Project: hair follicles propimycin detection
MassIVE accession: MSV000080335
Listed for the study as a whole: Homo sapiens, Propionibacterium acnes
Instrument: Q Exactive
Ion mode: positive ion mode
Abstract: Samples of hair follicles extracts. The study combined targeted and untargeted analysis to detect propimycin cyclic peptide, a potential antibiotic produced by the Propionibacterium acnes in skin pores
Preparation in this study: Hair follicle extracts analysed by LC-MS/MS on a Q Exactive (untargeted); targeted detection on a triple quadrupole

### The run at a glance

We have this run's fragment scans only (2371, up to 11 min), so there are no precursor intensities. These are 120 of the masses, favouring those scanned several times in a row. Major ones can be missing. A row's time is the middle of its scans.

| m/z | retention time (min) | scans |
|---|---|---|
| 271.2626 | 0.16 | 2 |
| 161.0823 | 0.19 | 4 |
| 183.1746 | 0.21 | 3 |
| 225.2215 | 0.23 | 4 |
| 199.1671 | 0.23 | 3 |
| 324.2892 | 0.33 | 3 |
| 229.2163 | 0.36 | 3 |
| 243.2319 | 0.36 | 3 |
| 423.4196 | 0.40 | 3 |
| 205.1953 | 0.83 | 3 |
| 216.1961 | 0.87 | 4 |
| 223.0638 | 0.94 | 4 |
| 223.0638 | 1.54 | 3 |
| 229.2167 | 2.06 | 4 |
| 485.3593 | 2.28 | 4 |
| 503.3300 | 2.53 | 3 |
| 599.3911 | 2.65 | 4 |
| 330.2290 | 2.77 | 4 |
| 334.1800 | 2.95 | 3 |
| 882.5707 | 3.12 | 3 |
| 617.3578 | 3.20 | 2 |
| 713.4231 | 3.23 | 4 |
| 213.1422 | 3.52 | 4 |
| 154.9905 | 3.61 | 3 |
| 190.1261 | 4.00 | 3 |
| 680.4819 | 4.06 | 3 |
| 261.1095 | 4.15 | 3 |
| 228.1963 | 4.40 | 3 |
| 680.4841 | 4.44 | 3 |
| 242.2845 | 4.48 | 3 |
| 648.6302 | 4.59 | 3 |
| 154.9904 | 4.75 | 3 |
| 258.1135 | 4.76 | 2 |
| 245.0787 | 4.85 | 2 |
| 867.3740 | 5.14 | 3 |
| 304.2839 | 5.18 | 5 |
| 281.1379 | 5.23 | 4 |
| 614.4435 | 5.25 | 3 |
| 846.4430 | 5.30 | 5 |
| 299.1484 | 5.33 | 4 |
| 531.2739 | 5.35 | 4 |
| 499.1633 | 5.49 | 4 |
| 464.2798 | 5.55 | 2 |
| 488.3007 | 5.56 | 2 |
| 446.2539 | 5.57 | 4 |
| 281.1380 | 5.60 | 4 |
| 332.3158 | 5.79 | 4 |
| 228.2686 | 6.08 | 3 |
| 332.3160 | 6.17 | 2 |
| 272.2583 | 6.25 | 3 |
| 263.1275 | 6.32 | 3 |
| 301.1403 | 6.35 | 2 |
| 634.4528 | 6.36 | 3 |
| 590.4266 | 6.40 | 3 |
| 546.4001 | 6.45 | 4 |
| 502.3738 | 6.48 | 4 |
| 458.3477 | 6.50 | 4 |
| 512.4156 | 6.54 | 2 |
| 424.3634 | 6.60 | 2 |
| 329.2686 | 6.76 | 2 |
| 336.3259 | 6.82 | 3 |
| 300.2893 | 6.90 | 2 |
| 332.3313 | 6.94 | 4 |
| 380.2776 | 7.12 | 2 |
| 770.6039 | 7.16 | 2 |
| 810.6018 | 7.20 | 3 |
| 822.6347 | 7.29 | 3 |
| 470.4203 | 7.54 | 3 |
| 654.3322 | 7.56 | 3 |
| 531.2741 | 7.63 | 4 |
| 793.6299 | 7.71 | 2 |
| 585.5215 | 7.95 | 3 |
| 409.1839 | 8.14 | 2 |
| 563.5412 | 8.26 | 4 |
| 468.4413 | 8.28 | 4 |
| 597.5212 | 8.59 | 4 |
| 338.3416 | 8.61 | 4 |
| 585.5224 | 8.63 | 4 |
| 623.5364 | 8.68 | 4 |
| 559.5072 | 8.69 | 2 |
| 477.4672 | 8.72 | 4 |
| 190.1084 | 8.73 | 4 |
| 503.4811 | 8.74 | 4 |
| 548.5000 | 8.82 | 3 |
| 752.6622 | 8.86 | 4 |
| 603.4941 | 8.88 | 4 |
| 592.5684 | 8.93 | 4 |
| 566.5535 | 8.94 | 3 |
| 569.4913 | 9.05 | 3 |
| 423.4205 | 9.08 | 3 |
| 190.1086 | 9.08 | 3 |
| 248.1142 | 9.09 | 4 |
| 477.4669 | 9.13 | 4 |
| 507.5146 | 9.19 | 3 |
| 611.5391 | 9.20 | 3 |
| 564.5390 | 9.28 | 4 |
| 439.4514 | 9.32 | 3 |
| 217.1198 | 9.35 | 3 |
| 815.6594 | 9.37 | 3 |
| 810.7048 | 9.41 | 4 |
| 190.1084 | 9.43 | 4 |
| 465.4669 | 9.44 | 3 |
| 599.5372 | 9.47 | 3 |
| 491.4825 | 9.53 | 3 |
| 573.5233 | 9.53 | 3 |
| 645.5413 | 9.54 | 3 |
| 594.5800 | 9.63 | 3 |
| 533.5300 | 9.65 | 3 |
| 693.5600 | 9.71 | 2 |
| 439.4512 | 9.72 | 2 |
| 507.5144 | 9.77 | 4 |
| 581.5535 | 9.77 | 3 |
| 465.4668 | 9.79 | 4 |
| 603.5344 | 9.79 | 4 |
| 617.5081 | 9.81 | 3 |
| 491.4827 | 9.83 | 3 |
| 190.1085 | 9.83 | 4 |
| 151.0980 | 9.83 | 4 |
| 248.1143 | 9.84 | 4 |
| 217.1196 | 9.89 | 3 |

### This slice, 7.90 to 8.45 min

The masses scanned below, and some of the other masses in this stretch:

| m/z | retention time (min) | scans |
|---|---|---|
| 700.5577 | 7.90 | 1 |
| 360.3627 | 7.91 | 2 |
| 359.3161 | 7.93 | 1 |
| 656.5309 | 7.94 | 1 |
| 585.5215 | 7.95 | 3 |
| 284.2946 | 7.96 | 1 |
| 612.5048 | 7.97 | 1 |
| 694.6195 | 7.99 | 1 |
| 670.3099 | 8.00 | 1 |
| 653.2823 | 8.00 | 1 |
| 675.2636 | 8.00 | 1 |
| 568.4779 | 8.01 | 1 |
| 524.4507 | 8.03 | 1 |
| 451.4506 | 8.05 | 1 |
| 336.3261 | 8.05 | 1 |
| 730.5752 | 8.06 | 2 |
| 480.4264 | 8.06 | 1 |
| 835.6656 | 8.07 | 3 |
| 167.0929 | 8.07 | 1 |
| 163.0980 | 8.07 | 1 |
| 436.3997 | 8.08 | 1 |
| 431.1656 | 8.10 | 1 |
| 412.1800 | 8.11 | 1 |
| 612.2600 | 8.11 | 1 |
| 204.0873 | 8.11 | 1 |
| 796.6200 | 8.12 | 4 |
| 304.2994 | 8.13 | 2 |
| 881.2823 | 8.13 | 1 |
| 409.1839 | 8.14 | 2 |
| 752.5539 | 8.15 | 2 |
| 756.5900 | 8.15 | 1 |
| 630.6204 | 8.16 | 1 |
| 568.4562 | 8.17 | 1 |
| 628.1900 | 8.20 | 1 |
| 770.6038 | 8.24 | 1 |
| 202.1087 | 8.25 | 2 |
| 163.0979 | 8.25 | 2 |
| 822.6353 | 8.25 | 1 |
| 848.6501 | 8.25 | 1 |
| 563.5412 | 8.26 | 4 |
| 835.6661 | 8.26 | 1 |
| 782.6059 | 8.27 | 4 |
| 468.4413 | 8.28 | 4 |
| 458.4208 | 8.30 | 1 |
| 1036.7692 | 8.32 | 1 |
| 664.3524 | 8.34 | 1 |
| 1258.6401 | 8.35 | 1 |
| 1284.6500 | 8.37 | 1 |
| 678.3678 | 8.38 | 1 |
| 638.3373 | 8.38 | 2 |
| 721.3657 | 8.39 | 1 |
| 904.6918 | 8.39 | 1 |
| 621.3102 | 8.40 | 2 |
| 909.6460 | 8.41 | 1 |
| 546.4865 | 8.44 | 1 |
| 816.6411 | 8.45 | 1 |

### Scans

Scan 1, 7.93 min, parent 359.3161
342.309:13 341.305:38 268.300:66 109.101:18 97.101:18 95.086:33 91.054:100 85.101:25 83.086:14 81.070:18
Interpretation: Tentatively the lipid MG 18:0 (C21H42O4, [M+H]+). Estimated probability 0.59.
Peak assignments: 81.070 C6H9+; 83.086 C6H11+; 85.101 C6H13+; 91.054 C7H7+; 95.086 C7H11+; 97.101 C7H13+; 109.101 C8H13+; 341.305 C21H41O3+ loss of H2O

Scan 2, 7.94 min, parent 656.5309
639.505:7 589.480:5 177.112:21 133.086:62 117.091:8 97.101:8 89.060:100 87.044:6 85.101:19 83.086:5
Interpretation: [M+NH4]+ of C34H70O10; a weak lead is CCCCCCCCCCCCCCCCOCCOCCOCCOCCOCCOCCOCCOCCOCCO or something close to it. Estimated probability 0.66. Likely class: Organooxygen compounds.
Peak assignments: 83.086 C6H11+; 85.101 C6H13+; 87.044 C4H7O2+; 97.101 C7H13+; 117.091 C6H13O2+; 639.505 C34H71O10+ loss of NH3

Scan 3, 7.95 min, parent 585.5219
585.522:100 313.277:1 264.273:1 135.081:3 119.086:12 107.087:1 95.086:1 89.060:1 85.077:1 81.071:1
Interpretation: Ranked ion formulas (unconfirmed): C34H69N2O5+ 0.52; C39H69O3+ 0.27. Under C34H69N2O5+: peaks explained: 135.081 C9H11O+, 119.086 C9H11+, 107.087 C8H11+, 95.086 C7H11+, 85.077 C4H9N2+, 81.071 C6H9+.

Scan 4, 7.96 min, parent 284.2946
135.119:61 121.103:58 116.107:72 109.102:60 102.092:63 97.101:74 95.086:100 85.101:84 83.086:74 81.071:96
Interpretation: Ranked ion formulas (unconfirmed): C18H38NO+ 0.63. Top candidate: [M+H]+ of C18H37NO. Under C18H38NO+: assigned product ions: 116.107 C6H14NO+, 97.101 C7H13+, 95.086 C7H11+, 85.101 C6H13+, 83.086 C6H11+, 81.071 C6H9+.

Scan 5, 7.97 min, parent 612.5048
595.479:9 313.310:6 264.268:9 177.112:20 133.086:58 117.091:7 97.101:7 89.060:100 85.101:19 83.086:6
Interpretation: [M+NH4]+ of C32H66O9; a weak lead is CCCCCCCCCCCCCCCCOCCOCCOCCOCCOCCOCCOCCOCCO or something close to it. Estimated probability 0.54. Likely class: Organooxygen compounds.
Peak assignments: 83.086 C6H11+; 85.101 C6H13+; 97.101 C7H13+; 117.091 C6H13O2+; 264.268 C18H34N+; 313.310 C20H41O2+; 595.479 C32H67O9+ loss of NH3

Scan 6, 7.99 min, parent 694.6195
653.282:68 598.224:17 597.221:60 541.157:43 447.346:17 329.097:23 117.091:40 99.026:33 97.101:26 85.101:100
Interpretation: Small ions: 97.101 C7H13+, 85.101 C6H13+.

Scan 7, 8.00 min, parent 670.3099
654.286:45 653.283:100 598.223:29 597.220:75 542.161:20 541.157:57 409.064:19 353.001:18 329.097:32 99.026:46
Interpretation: Mass differences fit NH3 to 653.283.

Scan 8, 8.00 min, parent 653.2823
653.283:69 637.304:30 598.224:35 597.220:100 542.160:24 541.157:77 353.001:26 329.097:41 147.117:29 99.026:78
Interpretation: Mass differences fit C4H8 to 597.220. Small ions: 147.117 C11H15+.

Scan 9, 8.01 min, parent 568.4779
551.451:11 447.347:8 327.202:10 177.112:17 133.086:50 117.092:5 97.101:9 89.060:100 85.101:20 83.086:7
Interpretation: [M+NH4]+ of C30H62O8; a weak lead is CCCCCCCCCCCCCCCCOCCOCCOCCOCCOCCOCCOCCO or something close to it. Estimated probability 0.69. Likely class: Organooxygen compounds.
Peak assignments: 83.086 C6H11+; 85.101 C6H13+; 97.101 C7H13+; 327.202 C14H31O8+; 551.451 C30H63O8+ loss of NH3

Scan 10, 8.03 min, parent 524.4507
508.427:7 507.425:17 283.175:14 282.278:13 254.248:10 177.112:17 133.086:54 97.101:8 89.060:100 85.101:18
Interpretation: [M+NH4]+ of C28H58O7; a weak lead is CCCCCCCCCCCCCCCCOCCOCCOCCOCCOCCOCCO or something close to it. Estimated probability 0.57. Likely class: Organooxygen compounds.
Peak assignments: 85.101 C6H13+; 97.101 C7H13+; 254.248 C16H32NO+; 282.278 C18H36NO+; 283.175 C12H27O7+; 507.425 C28H59O7+ loss of NH3

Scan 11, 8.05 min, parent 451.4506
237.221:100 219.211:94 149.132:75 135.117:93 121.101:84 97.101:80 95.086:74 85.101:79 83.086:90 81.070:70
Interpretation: Tentative composition C30H59O2+. Estimated probability 0.62.
Peak assignments: 81.070 C6H9+; 83.086 C6H11+; 85.101 C6H13+; 95.086 C7H11+; 97.101 C7H13+; 149.132 C11H17+; 219.211 C16H27+; 237.221 C16H29O+

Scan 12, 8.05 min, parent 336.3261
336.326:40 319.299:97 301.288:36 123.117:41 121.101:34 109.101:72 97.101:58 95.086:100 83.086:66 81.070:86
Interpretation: Likely formula C22H41NO ([M+H]+, ion C22H42NO+). Estimated probability 0.95.
Peak assignments: 81.070 C6H9+; 83.086 C6H11+; 95.086 C7H11+; 97.101 C7H13+; 109.101 C8H13+; 301.288 C22H37+ loss of H2O + NH3; 319.299 C22H39O+ loss of NH3; 336.326 precursor

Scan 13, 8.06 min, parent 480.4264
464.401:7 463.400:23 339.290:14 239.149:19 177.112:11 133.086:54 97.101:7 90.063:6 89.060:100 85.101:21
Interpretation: [M+NH4]+ of C26H54O6; a weak lead is 2-[2-[2-[2-(2-hexadecoxyethoxy)ethoxy]ethoxy]ethoxy]ethanol, CCCCCCCCCCCCCCCCOCCOCCOCCOCCOCCO or something close to it. Estimated probability 0.56.
Peak assignments: 85.101 C6H13+; 97.101 C7H13+; 239.149 C10H23O6+; 463.400 C26H55O6+ loss of NH3

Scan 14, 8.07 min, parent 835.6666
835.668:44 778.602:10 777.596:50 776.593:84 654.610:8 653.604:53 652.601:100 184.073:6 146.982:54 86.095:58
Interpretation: Likely formula C47H93N2O6P ([M+Na]+, ion C47H93N2NaO6P+). Estimated probability 0.97. Likely class: Sphingolipids.
Peak assignments: 146.982 C2H5NaO4P+; 776.593 C44H84NNaO6P+ loss of C3H9N; 835.668 precursor

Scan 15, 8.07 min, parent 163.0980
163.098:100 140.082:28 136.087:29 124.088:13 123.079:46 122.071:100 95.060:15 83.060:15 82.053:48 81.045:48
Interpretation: Composition C8H11N4+; not identified further. Estimated probability 1.00.
Peak assignments: 81.045 C4H5N2+ loss of C4H6N2; 83.060 C4H7N2+ loss of C4H4N2; 95.060 C5H7N2+ loss of C3H4N2; 122.071 C6H8N3+ loss of C2H3N; 123.079 C6H9N3+•; 124.088 C6H10N3+ loss of C2HN; 136.087 C7H10N3+ loss of HCN; 163.098 precursor

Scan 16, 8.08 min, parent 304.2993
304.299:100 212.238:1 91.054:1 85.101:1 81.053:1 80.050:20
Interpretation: [M]+ of C21H38N: Cetylpyridinium, CCCCCCCCCCCCCCCC[n+]1ccccc1, or an isomer much like it. Estimated probability 0.97. Likely class: Pyridines and derivatives.
Peak assignments: 80.050 C5H6N+; 85.101 C6H13+; 91.054 C7H7+; 304.299 precursor

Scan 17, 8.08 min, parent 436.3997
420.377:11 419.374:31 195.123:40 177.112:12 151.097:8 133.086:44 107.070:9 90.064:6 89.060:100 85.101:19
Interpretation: Likely 2-[2-[2-(2-hexadecoxyethoxy)ethoxy]ethoxy]ethanol, CCCCCCCCCCCCCCCCOCCOCCOCCOCCO or a close isomer (C24H50O5, [M+NH4]+). Estimated probability 0.72.
Peak assignments: 85.101 C6H13+; 107.070 C4H11O3+; 151.097 C6H15O4+; 195.123 C8H19O5+; 419.374 C24H51O5+ loss of NH3

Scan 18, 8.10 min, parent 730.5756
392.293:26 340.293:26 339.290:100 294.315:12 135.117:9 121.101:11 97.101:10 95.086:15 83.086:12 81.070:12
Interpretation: Composition C41H81NO7P+; not identified further. Estimated probability 0.99. Likely class: Glycerophospholipids.
Peak assignments: 81.070 C6H9+; 83.086 C6H11+; 95.086 C7H11+; 97.101 C7H13+; 294.315 C20H40N+; 339.290 C21H39O3+

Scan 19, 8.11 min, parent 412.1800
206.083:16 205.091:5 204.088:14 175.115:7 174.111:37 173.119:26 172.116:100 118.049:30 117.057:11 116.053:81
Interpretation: Unassigned.

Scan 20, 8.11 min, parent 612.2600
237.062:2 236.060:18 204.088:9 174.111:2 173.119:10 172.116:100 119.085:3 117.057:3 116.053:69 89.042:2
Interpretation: Ranked ion formulas (unconfirmed): C31H43NNaO8S+ 0.11.

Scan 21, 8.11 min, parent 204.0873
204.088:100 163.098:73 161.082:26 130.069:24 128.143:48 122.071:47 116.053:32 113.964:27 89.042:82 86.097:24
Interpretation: Mass differences fit HNCO to 161.082. Small ions: 86.097 C5H12N+.

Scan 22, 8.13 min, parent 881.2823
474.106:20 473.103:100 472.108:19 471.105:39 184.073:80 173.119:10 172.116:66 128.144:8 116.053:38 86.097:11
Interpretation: Small ions: 128.144 C8H18N+, 86.097 C5H12N+.

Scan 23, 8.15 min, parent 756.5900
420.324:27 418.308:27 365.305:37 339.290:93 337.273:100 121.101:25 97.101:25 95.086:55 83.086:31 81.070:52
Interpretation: Likely formula C43H82NO7P ([M+H]+, ion C43H83NO7P+). Estimated probability 0.98. Likely class: Glycerophospholipids.
Peak assignments: 81.070 C6H9+; 83.086 C6H11+; 95.086 C7H11+; 97.101 C7H13+; 337.273 C21H37O3+; 339.290 C21H39O3+; 365.305 C23H41O3+; 418.308 C22H45NO4P+; 420.324 C22H47NO4P+

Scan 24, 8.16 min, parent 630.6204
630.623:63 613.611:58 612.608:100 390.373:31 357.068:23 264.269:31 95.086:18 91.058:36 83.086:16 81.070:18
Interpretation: [M+H-H2O]+ of Cer 18:1;O2/24:1, C42H81NO3 (rule-based lipid annotation). Double-bond positions are not determined.
Peak assignments: 81.070 C6H9+; 83.086 C6H11+; 95.086 C7H11+; 264.269 C18H34N+; 390.373 C26H48NO+; 612.608 C42H78NO+ loss of H2O; 630.623 precursor

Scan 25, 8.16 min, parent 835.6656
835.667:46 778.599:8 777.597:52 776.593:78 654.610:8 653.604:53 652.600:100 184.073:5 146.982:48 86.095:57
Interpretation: Likely formula C47H93N2O6P ([M+Na]+, ion C47H93N2NaO6P+). Estimated probability 0.97. Likely class: Sphingolipids.
Peak assignments: 146.982 C2H5NaO4P+; 776.593 C44H84NNaO6P+ loss of C3H9N; 835.667 precursor

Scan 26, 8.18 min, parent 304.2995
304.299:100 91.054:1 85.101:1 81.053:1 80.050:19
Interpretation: [M]+ of C21H38N: Cetylpyridinium, CCCCCCCCCCCCCCCC[n+]1ccccc1, or an isomer much like it. Estimated probability 0.97.
Peak assignments: 80.050 C5H6N+; 91.054 C7H7+; 304.299 precursor

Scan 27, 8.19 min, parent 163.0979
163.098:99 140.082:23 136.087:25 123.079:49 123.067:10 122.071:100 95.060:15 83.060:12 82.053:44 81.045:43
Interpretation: Composition C8H11N4+; not identified further. Estimated probability 1.00.
Peak assignments: 81.045 C4H5N2+ loss of C4H6N2; 83.060 C4H7N2+ loss of C4H4N2; 95.060 C5H7N2+ loss of C3H4N2; 122.071 C6H8N3+ loss of C2H3N; 123.067 C5H7N4+ loss of C3H4; 123.079 C6H9N3+•; 136.087 C7H10N3+ loss of HCN; 163.098 precursor

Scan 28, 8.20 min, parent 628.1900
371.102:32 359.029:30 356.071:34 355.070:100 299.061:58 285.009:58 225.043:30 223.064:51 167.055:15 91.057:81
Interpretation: Likely siloxane background ion. Estimated probability 0.95.

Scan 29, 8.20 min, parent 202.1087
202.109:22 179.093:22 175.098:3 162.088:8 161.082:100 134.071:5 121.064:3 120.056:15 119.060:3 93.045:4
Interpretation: Composition C10H12N5+; not identified further. Estimated probability 0.99.
Peak assignments: 93.045 C5H5N2+; 120.056 C6H6N3+ loss of C4H6N2; 134.071 C7H8N3+ loss of C3H4N2; 161.082 C8H9N4+ loss of C2H3N; 202.109 precursor

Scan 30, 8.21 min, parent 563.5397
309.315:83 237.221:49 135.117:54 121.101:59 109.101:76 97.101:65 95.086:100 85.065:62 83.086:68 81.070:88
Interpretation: Tentative composition C37H71O3+. Estimated probability 0.59.
Peak assignments: 81.070 C6H9+; 83.086 C6H11+; 85.065 C5H9O+; 95.086 C7H11+; 97.101 C7H13+; 109.101 C8H13+; 237.221 C16H29O+; 309.315 C21H41O+
Chance of each structure for C37H70O3 [M+H]+: 0.12 CCCCCCC=CCCCCCCCC(=O)OCCCCCCCC=CCCCCCCCCCCCCO (in silico); 0.04 19-hydroxynonadecyl (9Z,12Z)-octadeca-9,12-dienoate, CCCCCC=CCC=CCCCCCCCC(=O)OCCCCCCCCCCCCCCCCCCCO; 0.84 something else

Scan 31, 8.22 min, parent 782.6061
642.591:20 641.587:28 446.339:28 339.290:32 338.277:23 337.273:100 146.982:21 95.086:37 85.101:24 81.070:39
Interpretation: Composition C45H85NO7P+; not identified further. Estimated probability 0.97. Likely class: Glycerophospholipids.
Peak assignments: 81.070 C6H9+; 85.101 C6H13+; 95.086 C7H11+; 337.273 C21H37O3+; 339.290 C21H39O3+; 446.339 C24H49NO4P+; 641.587 C43H77O3+; 642.591 C43H78O3+•

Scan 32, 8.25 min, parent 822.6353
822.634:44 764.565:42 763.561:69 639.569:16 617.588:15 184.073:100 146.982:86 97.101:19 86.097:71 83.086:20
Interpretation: Probably PC O-40:5, C48H88NO7P, as [M+H]+. A better scan would help confirm this. Estimated probability 0.76.
Peak assignments: 83.086 C6H11+; 86.097 C5H12N+; 97.101 C7H13+; 184.073 C5H15NO4P+; 617.588 C41H77O3+; 639.569 C43H75O3+; 763.561 C45H80O7P+ loss of C3H9N; 822.634 precursor

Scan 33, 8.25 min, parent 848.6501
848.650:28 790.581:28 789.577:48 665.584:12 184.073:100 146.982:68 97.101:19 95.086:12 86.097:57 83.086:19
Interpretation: Likely formula C50H90NO7P ([M+H]+, ion C50H91NO7P+). A better scan would help confirm this. Estimated probability 0.78.
Peak assignments: 83.086 C6H11+; 86.097 C5H12N+; 95.086 C7H11+; 97.101 C7H13+; 184.073 C5H15NO4P+; 789.577 C47H82O7P+ loss of C3H9N; 848.650 precursor

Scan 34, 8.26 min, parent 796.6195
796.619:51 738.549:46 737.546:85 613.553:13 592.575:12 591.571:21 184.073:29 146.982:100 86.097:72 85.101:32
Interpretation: Likely formula C44H88NO7P ([M+Na]+, ion C44H88NNaO7P+). Estimated probability 0.85. Likely class: Glycerophospholipids.
Peak assignments: 85.101 C6H13+; 86.097 C5H12N+; 146.982 C2H5NaO4P+; 737.546 C41H79NaO7P+ loss of C3H9N; 796.619 precursor

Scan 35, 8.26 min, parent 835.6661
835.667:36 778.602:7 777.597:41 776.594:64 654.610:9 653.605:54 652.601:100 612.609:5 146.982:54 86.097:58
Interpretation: Likely formula C47H93N2O6P ([M+Na]+, ion C47H93N2NaO6P+). Estimated probability 0.97.
Peak assignments: 86.097 C5H12N+; 146.982 C2H5NaO4P+; 776.594 C44H84NNaO6P+ loss of C3H9N; 835.667 precursor

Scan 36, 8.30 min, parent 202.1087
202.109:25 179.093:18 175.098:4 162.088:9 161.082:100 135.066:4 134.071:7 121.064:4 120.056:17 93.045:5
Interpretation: Composition C10H12N5+; not identified further. Estimated probability 0.99.
Peak assignments: 93.045 C5H5N2+; 120.056 C6H6N3+ loss of C4H6N2; 134.071 C7H8N3+ loss of C3H4N2; 161.082 C8H9N4+ loss of C2H3N; 202.109 precursor

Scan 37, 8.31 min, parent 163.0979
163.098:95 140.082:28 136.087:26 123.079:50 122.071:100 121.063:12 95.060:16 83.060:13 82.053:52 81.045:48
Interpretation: Composition C8H11N4+; not identified further. Estimated probability 1.00.
Peak assignments: 81.045 C4H5N2+ loss of C4H6N2; 83.060 C4H7N2+ loss of C4H4N2; 95.060 C5H7N2+ loss of C3H4N2; 121.063 C6H7N3+•; 122.071 C6H8N3+ loss of C2H3N; 123.079 C6H9N3+•; 136.087 C7H10N3+ loss of HCN; 163.098 precursor

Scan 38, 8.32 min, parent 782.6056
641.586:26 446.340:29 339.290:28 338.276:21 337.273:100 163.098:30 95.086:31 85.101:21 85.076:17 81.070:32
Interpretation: Composition C45H85NO7P+; not identified further. Estimated probability 0.97. Likely class: Glycerophospholipids.
Peak assignments: 81.070 C6H9+; 85.101 C6H13+; 95.086 C7H11+; 337.273 C21H37O3+; 339.290 C21H39O3+; 446.340 C24H49NO4P+; 641.586 C43H77O3+

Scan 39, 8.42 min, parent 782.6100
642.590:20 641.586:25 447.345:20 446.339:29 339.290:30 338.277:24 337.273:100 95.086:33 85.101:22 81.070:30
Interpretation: Composition C45H85NO7P+; not identified further. Estimated probability 0.97.
Peak assignments: 81.070 C6H9+; 85.101 C6H13+; 95.086 C7H11+; 337.273 C21H37O3+; 339.290 C21H39O3+; 446.339 C24H49NO4P+; 447.345 C28H47O4+; 641.586 C43H77O3+

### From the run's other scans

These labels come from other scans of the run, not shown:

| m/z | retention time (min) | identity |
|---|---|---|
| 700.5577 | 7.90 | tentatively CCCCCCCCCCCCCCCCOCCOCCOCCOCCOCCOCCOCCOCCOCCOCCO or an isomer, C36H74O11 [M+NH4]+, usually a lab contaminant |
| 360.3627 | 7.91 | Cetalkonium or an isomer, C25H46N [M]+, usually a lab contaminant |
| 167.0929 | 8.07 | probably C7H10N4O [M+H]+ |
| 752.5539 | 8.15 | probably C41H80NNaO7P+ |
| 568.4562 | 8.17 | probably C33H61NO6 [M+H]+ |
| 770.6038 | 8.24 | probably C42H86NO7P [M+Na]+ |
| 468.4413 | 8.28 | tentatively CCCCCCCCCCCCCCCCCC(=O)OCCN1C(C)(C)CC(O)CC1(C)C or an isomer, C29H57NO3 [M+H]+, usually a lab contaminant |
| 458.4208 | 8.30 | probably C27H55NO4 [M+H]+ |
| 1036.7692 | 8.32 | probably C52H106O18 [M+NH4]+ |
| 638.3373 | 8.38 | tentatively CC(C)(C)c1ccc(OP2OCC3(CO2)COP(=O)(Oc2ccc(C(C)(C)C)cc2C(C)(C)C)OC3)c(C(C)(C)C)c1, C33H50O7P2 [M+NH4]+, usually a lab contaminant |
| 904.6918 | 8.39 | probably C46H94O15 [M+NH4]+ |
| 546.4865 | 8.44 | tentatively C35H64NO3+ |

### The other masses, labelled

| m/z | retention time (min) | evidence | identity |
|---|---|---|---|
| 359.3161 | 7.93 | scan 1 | tentatively MG 18:0, C21H42O4 [M+H]+ |
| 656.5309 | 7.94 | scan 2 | tentatively CCCCCCCCCCCCCCCCOCCOCCOCCOCCOCCOCCOCCOCCOCCO or an isomer, C34H70O10 [M+NH4]+, usually a lab contaminant |
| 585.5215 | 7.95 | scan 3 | no label |
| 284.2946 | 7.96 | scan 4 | no label |
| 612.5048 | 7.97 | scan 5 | tentatively CCCCCCCCCCCCCCCCOCCOCCOCCOCCOCCOCCOCCOCCO or an isomer, C32H66O9 [M+NH4]+, usually a lab contaminant |
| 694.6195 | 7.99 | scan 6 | no label |
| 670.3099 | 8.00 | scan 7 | no label |
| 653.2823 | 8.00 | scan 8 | no label |
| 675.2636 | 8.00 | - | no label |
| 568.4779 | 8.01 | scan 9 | tentatively CCCCCCCCCCCCCCCCOCCOCCOCCOCCOCCOCCOCCO or an isomer, C30H62O8 [M+NH4]+, usually a lab contaminant |
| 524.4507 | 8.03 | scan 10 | tentatively CCCCCCCCCCCCCCCCOCCOCCOCCOCCOCCOCCO or an isomer, C28H58O7 [M+NH4]+, usually a lab contaminant |
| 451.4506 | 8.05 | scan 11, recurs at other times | tentatively C30H59O2+ (perhaps background, or a peak's tail) |
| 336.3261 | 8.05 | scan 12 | probably C22H41NO [M+H]+ |
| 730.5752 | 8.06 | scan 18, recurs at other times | C41H81NO7P+ (perhaps background, or a peak's tail) |
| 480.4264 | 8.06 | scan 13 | tentatively 2-[2-[2-[2-(2-hexadecoxyethoxy)ethoxy]ethoxy]ethoxy]ethanol or an isomer, C26H54O6 [M+NH4]+, usually a lab contaminant |
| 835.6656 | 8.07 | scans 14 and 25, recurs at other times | probably C47H93N2O6P [M+Na]+ (perhaps background, or a peak's tail) |
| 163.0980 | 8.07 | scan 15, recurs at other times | C8H11N4+ (perhaps background, or a peak's tail) |
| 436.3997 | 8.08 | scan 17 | likely 2-[2-[2-(2-hexadecoxyethoxy)ethoxy]ethoxy]ethanol or an isomer, C24H50O5 [M+NH4]+, usually a lab contaminant |
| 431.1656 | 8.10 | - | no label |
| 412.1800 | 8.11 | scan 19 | no label |
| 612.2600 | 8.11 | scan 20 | no label |
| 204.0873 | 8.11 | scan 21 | no label |
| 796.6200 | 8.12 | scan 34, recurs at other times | probably C44H88NO7P [M+Na]+ (perhaps background, or a peak's tail) |
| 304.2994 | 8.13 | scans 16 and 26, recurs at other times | Cetylpyridinium or an isomer, C21H38N [M]+, usually a lab contaminant (perhaps background, or a peak's tail) |
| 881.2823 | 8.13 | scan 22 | no label |
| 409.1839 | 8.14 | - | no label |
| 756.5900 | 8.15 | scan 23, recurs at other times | probably C43H82NO7P [M+H]+ (perhaps background, or a peak's tail) |
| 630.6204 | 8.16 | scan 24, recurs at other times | Cer 18:1;O2/24:1, C42H81NO3 [M+H-H2O]+ (perhaps background, or a peak's tail) |
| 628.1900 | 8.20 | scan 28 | probably a siloxane background ion |
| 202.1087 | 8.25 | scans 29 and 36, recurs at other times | C10H12N5+ (perhaps background, or a peak's tail) |
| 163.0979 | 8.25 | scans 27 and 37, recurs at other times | C8H11N4+ (perhaps background, or a peak's tail) |
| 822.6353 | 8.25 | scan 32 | likely PC O-40:5, C48H88NO7P [M+H]+ |
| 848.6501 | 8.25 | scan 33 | probably C50H90NO7P [M+H]+ |
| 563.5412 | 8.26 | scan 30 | tentatively C37H71O3+ |
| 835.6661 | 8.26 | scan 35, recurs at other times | probably C47H93N2O6P [M+Na]+ (perhaps background, or a peak's tail) |
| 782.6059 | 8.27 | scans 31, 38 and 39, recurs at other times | C45H85NO7P+ (perhaps background, or a peak's tail) |
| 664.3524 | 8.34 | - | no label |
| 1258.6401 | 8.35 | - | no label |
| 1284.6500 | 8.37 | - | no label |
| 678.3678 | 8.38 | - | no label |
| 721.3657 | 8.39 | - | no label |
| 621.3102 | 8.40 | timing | probably [M+H]+ of the molecule that gives 638.3373 (C33H50O7P2), usually a lab contaminant |
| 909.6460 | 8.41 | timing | probably [M+Na]+ of the molecule that gives 904.6918 (C46H94O15) |
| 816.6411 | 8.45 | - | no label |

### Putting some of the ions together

- At 8.38 min, 2 masses probably come from one molecule, tentatively CC(C)(C)c1ccc(OP2OCC3(CO2)COP(=O)(Oc2ccc(C(C)(C)C)cc2C(C)(C)C)OC3)c(C(C)(C)C)c1 (C33H50O7P2), usually a lab contaminant: 638.3373 [M+NH4]+ and 621.3102 [M+H]+.
- At 8.39 min, 2 masses probably come from one molecule, C46H94O15: 904.6918 [M+NH4]+ and 909.6460 [M+Na]+.